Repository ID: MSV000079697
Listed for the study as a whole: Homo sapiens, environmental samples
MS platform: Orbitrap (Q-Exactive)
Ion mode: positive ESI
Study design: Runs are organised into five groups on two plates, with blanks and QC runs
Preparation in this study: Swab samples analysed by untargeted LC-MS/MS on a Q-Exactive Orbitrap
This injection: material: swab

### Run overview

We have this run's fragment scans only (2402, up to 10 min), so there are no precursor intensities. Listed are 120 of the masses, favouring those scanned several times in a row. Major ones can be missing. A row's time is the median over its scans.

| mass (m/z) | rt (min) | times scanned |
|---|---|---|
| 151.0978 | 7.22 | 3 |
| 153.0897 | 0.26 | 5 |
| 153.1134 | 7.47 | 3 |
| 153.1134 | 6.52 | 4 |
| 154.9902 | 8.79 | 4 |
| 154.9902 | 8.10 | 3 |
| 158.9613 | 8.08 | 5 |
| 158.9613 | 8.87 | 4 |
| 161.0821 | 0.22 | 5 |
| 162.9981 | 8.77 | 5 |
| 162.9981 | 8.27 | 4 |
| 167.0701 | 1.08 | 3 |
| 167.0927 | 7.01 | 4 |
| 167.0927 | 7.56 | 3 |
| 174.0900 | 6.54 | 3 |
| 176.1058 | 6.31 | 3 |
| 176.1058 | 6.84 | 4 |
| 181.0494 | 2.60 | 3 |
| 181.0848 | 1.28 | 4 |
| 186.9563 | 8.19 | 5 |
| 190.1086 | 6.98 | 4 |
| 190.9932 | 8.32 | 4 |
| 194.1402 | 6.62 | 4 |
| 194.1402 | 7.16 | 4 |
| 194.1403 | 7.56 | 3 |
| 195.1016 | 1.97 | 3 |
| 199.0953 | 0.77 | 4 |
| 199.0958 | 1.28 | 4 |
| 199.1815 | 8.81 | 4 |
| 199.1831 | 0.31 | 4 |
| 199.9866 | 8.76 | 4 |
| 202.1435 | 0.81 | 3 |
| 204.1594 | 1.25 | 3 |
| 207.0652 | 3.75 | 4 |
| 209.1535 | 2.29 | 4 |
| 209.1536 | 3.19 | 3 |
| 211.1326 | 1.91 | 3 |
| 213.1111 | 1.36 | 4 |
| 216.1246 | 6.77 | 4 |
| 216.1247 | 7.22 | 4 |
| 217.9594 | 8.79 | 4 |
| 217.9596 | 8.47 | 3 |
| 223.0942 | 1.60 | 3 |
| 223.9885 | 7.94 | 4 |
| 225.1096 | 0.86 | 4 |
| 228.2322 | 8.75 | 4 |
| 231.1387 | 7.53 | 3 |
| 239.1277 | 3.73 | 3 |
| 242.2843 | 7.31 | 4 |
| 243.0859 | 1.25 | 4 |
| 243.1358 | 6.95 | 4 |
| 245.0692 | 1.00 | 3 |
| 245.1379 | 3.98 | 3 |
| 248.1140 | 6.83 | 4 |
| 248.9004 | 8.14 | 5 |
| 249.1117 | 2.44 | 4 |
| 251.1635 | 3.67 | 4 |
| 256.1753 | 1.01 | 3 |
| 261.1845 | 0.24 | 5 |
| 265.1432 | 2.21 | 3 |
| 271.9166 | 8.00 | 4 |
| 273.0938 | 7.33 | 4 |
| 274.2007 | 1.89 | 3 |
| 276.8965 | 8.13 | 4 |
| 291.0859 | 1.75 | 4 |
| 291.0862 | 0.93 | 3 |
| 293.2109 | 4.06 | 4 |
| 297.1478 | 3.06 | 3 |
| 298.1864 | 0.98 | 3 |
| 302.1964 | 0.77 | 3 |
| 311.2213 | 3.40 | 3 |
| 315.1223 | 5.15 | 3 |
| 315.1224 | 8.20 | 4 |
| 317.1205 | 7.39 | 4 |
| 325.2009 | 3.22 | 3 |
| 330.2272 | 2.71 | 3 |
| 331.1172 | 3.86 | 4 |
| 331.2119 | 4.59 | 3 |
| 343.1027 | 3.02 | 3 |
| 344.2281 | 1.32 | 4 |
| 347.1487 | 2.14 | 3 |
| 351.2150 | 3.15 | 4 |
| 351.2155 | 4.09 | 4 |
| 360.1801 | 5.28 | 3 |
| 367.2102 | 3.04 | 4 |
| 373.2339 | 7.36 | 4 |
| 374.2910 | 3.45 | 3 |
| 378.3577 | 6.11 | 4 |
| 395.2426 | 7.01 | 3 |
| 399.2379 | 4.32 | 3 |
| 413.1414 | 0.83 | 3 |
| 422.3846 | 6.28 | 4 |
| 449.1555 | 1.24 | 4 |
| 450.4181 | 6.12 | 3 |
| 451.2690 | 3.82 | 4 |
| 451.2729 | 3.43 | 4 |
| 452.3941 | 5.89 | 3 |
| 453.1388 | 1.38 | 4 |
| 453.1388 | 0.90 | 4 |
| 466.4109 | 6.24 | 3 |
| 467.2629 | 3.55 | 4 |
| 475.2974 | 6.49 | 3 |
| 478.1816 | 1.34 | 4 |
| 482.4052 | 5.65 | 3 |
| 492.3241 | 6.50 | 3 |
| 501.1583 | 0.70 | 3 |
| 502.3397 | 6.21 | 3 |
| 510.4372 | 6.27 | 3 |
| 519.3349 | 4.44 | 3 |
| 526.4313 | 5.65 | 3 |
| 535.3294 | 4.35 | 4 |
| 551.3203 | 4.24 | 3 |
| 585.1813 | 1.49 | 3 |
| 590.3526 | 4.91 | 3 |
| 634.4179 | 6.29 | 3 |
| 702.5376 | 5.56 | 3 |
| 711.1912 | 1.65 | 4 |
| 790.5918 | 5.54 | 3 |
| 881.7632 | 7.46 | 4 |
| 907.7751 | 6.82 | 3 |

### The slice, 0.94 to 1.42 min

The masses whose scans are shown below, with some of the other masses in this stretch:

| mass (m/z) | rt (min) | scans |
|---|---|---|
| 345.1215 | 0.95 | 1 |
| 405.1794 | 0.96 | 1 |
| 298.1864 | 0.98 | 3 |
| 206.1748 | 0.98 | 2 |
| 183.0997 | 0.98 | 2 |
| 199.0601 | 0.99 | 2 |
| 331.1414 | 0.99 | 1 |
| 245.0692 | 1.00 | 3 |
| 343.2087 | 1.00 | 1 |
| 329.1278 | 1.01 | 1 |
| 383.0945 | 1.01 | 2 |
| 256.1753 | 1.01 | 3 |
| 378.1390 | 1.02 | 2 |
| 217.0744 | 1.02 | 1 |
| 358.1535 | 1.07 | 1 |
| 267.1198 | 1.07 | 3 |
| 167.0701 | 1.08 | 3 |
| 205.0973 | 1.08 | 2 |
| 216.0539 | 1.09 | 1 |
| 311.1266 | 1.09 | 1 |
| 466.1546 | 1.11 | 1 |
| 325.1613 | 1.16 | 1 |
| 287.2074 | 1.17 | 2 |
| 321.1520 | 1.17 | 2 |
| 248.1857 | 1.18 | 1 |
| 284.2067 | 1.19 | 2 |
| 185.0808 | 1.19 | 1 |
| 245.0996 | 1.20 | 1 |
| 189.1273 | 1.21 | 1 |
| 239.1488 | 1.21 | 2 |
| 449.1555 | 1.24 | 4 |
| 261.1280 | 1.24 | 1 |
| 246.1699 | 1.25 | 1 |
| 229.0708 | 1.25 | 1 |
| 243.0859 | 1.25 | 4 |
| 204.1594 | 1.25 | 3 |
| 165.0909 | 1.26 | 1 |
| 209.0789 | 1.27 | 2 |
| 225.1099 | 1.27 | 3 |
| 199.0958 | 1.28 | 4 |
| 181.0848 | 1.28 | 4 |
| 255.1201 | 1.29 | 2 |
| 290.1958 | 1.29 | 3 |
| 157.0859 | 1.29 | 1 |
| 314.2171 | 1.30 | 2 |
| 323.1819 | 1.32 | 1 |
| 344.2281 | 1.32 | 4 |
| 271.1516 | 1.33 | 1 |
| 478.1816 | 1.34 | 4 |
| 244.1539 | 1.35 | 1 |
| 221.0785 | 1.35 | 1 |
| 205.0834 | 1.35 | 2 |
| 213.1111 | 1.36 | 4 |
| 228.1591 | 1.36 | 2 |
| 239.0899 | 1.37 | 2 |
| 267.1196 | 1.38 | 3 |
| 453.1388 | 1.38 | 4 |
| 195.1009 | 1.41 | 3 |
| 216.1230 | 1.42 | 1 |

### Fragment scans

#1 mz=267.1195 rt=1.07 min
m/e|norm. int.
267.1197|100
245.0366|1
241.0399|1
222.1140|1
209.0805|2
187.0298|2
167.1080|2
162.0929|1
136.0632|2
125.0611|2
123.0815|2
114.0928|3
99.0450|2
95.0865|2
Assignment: Best ion formula, uncertain: C12H20NaO5+. A better scan would help confirm this.

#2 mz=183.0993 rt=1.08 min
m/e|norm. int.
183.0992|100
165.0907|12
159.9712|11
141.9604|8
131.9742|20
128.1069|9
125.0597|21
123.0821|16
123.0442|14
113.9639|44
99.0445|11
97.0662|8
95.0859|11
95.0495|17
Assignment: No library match. No formula scored well. Small ions: 125.0597 C7H9O2+, 123.0442 C7H7O2+.

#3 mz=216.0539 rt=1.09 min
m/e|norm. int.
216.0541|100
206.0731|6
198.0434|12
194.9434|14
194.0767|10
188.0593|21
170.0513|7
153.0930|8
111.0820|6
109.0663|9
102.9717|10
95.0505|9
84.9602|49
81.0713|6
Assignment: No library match. No formula scored well. Mass differences fit H2O to 198.0434, CO to 188.0593.

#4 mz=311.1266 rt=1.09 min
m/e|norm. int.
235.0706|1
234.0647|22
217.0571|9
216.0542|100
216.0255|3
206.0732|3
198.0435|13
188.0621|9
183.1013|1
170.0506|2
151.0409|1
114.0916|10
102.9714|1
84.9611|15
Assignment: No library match. Ranked ion formulas (unconfirmed): C11H23N2O6S+ 0.25. Small ions: 114.0916 C6H12NO+.

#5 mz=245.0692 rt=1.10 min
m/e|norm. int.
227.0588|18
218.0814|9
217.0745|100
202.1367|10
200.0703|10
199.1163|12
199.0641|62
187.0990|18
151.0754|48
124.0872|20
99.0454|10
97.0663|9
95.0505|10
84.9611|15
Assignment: Reads as metal adduct ion. A better scan would help confirm this.

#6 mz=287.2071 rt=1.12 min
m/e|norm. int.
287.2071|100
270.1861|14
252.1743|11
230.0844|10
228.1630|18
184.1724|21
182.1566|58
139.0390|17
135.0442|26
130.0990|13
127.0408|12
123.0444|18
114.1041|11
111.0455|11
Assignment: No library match. No formula scored well.

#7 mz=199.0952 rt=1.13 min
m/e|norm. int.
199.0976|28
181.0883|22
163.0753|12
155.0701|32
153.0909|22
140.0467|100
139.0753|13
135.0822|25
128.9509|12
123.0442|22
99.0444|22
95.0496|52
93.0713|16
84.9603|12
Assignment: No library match. No formula scored well. Mass differences fit 2 H2O to 163.0753, CH2O2 to 153.0909, C2H4O2 to 139.0753. Small ions: 155.0701 C8H11O3+, 123.0442 C7H7O2+, 99.0444 C5H7O2+, 95.0496 C6H7O+.

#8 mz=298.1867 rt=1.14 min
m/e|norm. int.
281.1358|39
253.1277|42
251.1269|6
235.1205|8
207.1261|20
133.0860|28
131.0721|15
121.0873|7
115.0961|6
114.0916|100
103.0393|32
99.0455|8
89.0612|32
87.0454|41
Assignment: The ion is C12H28NO7+. A better scan would help confirm this.
Peak assignments:
m/z 253.1277 C10H21O7+ loss of C2H7N
m/z 207.1261 C12H17NO2+•
m/z 133.0860 C6H13O3+
m/z 103.0393 C4H7O3+

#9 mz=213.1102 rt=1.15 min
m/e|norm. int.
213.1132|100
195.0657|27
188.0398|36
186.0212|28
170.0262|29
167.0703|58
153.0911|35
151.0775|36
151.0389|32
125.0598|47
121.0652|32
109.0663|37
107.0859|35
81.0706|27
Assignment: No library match. No formula scored well.

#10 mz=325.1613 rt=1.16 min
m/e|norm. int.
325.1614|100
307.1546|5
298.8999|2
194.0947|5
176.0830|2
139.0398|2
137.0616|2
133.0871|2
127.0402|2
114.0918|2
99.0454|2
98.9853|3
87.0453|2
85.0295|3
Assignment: Best ion formula, uncertain: C15H26NaO6+. A better scan would help confirm this.

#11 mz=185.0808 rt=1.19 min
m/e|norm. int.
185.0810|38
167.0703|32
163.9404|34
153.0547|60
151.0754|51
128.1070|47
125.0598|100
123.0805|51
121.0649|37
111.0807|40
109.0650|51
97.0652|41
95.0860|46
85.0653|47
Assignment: Likely formula C9H12O4 ([M+H]+, ion C9H13O4+).
Peak assignments:
m/z 185.0810 C9H13O4+ (precursor)
m/z 167.0703 C9H11O3+ loss of H2O
m/z 153.0547 C8H9O3+ loss of CH4O
m/z 125.0598 C7H9O2+ loss of C2H4O2
m/z 121.0649 C8H9O+ loss of CH2O2 + H2O
m/z 111.0807 C7H11O+ loss of C2H2O3
m/z 109.0650 C7H9O+ loss of C2H4O3
m/z 97.0652 C6H9O+ loss of C3H4O3
m/z 95.0860 C7H11+ loss of C2H2O4
m/z 85.0653 C5H9O+
Candidates for C9H12O4 [M+H]+, with the chance of each:
Vanylglycol, COc1cc(C(O)CO)ccc1O (17%)
[5-(methoxymethyl)furan-2-yl]methyl acetate, COCc1ccc(COC(C)=O)o1 (6%)
2-(dimethoxymethyl)benzene-1,4-diol, COC(OC)c1cc(O)ccc1O (5%)
other (72%)

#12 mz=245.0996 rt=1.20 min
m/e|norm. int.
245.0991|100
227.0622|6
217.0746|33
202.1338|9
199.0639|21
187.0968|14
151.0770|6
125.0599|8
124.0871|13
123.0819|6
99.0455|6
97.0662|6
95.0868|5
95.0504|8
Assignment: The ion is C9H18NaO6+. This ion alone may not settle the call.

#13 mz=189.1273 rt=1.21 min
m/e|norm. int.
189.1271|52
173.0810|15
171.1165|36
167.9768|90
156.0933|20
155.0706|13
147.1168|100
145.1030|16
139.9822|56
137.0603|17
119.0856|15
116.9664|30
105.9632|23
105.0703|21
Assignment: The ion is C13H17O+. Much of the strong signal is not assigned to this ion.

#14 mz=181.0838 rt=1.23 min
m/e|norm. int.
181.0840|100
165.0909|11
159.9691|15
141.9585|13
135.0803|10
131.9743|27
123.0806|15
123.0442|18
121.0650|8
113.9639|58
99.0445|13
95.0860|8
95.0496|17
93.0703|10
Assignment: Best ion formula, uncertain: C8H14NaO3+. This spectrum alone may not be enough to confirm it.

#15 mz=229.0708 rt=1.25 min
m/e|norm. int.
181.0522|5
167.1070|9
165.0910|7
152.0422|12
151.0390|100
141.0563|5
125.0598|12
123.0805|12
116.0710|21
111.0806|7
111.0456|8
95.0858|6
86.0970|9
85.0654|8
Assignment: Best ion formula, uncertain: C10H13O6+. This ion alone may not settle the call.
Peak assignments:
m/z 151.0390 C8H7O3+ loss of C2H6O3
m/z 125.0598 C7H9O2+
m/z 111.0806 C7H11O+
m/z 95.0858 C7H11+
m/z 85.0654 C5H9O+

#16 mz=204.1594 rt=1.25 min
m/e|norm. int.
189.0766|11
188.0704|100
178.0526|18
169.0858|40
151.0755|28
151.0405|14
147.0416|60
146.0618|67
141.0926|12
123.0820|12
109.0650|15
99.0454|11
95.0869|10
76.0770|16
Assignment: Best ion formula, uncertain: C10H22NO3+. A better scan would help confirm this. Much of the strong signal is not assigned to this ion.

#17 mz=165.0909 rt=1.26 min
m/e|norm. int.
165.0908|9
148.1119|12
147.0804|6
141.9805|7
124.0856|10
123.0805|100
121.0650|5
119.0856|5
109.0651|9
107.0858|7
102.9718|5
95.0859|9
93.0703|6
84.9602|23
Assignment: Likely formula C10H12O2 ([M+H]+, ion C10H13O2+).
Peak assignments:
m/z 165.0908 C10H13O2+ (precursor)
m/z 147.0804 C10H11O+ loss of H2O
m/z 121.0650 C8H9O+ loss of C2H4O
m/z 119.0856 C9H11+ loss of CH2O2
m/z 109.0651 C7H9O+ loss of C3H4O
m/z 107.0858 C8H11+ loss of C2H2O2
m/z 95.0859 C7H11+ loss of C3H2O2
m/z 93.0703 C7H9+ loss of C3H4O2

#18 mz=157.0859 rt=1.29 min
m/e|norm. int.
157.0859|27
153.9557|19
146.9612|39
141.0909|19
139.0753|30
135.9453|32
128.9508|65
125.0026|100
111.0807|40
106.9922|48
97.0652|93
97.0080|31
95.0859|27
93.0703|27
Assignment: Likely formula C8H12O3 ([M+H]+, ion C8H13O3+). Much of the strong signal is not assigned to this ion.

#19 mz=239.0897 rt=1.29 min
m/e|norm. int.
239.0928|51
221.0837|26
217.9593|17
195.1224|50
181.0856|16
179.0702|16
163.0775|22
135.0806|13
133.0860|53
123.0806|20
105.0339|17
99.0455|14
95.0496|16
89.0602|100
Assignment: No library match. No formula scored well. Small ions: 133.0860 C6H13O3+, 95.0496 C6H7O+, 89.0602 C4H9O2+.

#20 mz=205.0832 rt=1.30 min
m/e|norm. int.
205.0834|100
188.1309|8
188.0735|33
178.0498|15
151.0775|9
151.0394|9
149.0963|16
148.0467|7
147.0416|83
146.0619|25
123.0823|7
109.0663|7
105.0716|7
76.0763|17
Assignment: Best ion formula, uncertain: C10H14NaO3+. A better scan would help confirm this.

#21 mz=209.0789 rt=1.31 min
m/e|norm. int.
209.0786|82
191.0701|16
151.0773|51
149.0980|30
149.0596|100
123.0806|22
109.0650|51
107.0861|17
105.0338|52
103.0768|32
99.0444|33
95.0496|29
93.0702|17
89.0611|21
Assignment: Best ion formula, uncertain: C9H14NaO4+. A better scan would help confirm this.

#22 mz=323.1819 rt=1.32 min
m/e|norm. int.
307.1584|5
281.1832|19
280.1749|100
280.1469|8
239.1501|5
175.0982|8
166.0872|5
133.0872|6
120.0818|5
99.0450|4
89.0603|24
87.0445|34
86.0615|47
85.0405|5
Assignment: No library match. No formula scored well. Small ions: 89.0603 C4H9O2+, 87.0445 C4H7O2+.

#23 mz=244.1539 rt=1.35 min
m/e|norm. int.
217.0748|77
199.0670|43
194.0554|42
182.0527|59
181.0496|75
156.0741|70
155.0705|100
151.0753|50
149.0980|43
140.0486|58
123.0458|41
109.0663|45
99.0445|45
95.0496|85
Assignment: Likely formula C12H18O4 ([M+NH4]+, ion C12H22NO4+). Much of the strong signal is not assigned to this ion.

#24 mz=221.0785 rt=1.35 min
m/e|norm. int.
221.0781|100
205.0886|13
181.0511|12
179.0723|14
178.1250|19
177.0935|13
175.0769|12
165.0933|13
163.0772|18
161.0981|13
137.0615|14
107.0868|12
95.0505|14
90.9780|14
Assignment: Best ion formula, uncertain: C10H14NaO4+. A better scan would help confirm this.

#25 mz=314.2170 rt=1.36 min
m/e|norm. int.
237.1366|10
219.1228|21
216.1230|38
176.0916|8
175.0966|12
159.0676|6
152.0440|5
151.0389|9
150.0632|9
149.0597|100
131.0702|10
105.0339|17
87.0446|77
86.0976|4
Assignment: Best ion formula, uncertain: C13H32NO7+. This ion alone may not settle the call.
Peak assignments:
m/z 219.1228 C10H19O5+
m/z 216.1230 C10H18NO4+
m/z 149.0597 C9H9O2+
m/z 131.0702 C6H11O3+
m/z 105.0339 C7H5O+
m/z 87.0446 C4H7O2+

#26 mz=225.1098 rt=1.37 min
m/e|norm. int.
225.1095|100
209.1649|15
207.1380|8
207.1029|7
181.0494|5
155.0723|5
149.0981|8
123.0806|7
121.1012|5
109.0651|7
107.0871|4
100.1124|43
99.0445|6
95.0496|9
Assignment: Best ion formula, uncertain: C10H18NaO4+. A better scan would help confirm this.

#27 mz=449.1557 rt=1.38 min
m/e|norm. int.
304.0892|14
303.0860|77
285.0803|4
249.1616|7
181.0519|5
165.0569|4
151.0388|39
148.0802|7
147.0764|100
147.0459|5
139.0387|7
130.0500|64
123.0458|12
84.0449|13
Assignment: Likely formula C21H24N2O9 ([M+H]+, ion C21H25N2O9+).
Peak assignments:
m/z 303.0860 C16H15O6+
m/z 151.0388 C8H7O3+
m/z 147.0764 C5H11N2O3+
m/z 139.0387 C7H7O3+
m/z 130.0500 C5H8NO3+
m/z 84.0449 C4H6NO+
Candidates for C21H24N2O9 [M+H]+, with the chance of each:
NC(=O)CCC(NCc1c(O)cc(O)c2c1OC(c1ccc(O)c(O)c1)C(O)C2)C(=O)O (in silico) (15%)
other (85%)

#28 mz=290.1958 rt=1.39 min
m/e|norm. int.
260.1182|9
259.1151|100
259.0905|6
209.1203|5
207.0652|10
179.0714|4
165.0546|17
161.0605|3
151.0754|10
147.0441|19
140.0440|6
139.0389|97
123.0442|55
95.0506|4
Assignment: Best ion formula, uncertain: C14H28NO5+. This spectrum alone may not be enough to confirm it.
Peak assignments:
m/z 151.0754 C9H11O2+
m/z 147.0441 C9H7O2+
m/z 139.0389 C7H7O3+
m/z 123.0442 C7H7O2+

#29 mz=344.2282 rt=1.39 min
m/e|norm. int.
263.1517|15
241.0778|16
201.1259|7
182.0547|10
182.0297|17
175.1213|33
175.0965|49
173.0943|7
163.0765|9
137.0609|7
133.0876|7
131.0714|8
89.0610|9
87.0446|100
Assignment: The ion is C14H34NO8+. A better scan would help confirm this.
Peak assignments:
m/z 175.0965 C8H15O4+
m/z 87.0446 C4H7O2+

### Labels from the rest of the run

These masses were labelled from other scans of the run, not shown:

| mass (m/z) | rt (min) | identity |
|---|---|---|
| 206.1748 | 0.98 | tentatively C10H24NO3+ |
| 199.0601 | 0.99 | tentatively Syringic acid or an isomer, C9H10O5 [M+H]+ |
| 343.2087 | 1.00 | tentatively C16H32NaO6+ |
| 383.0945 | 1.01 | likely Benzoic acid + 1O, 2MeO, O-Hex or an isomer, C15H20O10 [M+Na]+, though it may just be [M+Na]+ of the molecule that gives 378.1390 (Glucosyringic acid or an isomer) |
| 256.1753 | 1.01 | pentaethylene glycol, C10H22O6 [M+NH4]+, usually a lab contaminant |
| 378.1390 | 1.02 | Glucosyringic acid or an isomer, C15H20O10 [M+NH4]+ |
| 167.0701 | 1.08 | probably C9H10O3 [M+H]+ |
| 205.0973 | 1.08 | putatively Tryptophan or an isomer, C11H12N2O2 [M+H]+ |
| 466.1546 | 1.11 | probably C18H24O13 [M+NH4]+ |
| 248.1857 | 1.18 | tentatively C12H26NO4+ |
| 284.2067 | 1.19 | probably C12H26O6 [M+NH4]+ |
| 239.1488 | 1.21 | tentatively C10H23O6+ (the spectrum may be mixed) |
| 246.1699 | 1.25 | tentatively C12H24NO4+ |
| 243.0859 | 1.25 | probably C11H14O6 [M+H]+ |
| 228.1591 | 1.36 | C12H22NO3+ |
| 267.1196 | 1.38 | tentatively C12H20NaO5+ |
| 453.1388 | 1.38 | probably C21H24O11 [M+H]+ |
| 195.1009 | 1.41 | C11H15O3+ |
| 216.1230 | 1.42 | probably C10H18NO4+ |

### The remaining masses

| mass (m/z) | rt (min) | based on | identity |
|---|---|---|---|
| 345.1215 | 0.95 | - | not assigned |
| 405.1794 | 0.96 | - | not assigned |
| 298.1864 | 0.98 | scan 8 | probably C12H28NO7+ |
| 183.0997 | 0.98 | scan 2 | not assigned |
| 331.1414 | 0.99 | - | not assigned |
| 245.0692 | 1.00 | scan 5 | probably a metal adduct ion |
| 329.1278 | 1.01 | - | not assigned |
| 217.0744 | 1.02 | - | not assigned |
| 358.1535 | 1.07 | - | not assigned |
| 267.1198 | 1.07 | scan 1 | tentatively C12H20NaO5+ |
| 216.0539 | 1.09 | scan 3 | not assigned |
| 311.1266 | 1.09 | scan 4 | not assigned |
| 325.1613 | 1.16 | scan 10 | tentatively C15H26NaO6+ |
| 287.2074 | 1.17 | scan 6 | not assigned |
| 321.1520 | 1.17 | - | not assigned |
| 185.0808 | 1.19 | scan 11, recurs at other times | probably C9H12O4 [M+H]+ (perhaps background, or a peak's tail) |
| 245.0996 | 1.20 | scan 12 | probably C9H18NaO6+ |
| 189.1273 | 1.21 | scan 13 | probably C13H17O+ (the spectrum may be mixed) |
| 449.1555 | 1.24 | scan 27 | probably C21H24N2O9 [M+H]+ |
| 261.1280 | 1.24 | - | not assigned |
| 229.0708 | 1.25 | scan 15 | tentatively C10H13O6+ |
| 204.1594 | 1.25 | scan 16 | tentatively C10H22NO3+ (the spectrum may be mixed) |
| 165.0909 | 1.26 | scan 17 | probably C10H12O2 [M+H]+ |
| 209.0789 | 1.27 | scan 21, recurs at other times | tentatively C9H14NaO4+ (perhaps background, or a peak's tail) |
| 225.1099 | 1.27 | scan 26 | tentatively C10H18NaO4+ |
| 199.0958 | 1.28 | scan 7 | not assigned |
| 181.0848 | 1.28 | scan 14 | tentatively C8H14NaO3+ |
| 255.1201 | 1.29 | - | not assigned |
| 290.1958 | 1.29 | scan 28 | tentatively C14H28NO5+ |
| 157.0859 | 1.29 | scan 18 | probably C8H12O3 [M+H]+ (the spectrum may be mixed) |
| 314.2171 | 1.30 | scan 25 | tentatively C13H32NO7+ |
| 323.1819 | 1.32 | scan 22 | not assigned |
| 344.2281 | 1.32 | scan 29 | probably C14H34NO8+ |
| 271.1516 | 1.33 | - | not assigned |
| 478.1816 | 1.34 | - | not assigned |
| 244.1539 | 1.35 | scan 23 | probably C12H18O4 [M+NH4]+ (the spectrum may be mixed) |
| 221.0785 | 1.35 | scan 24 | tentatively C10H14NaO4+ |
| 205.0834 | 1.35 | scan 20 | tentatively C10H14NaO3+ |
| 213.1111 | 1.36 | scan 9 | not assigned |
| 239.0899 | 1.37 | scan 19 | not assigned |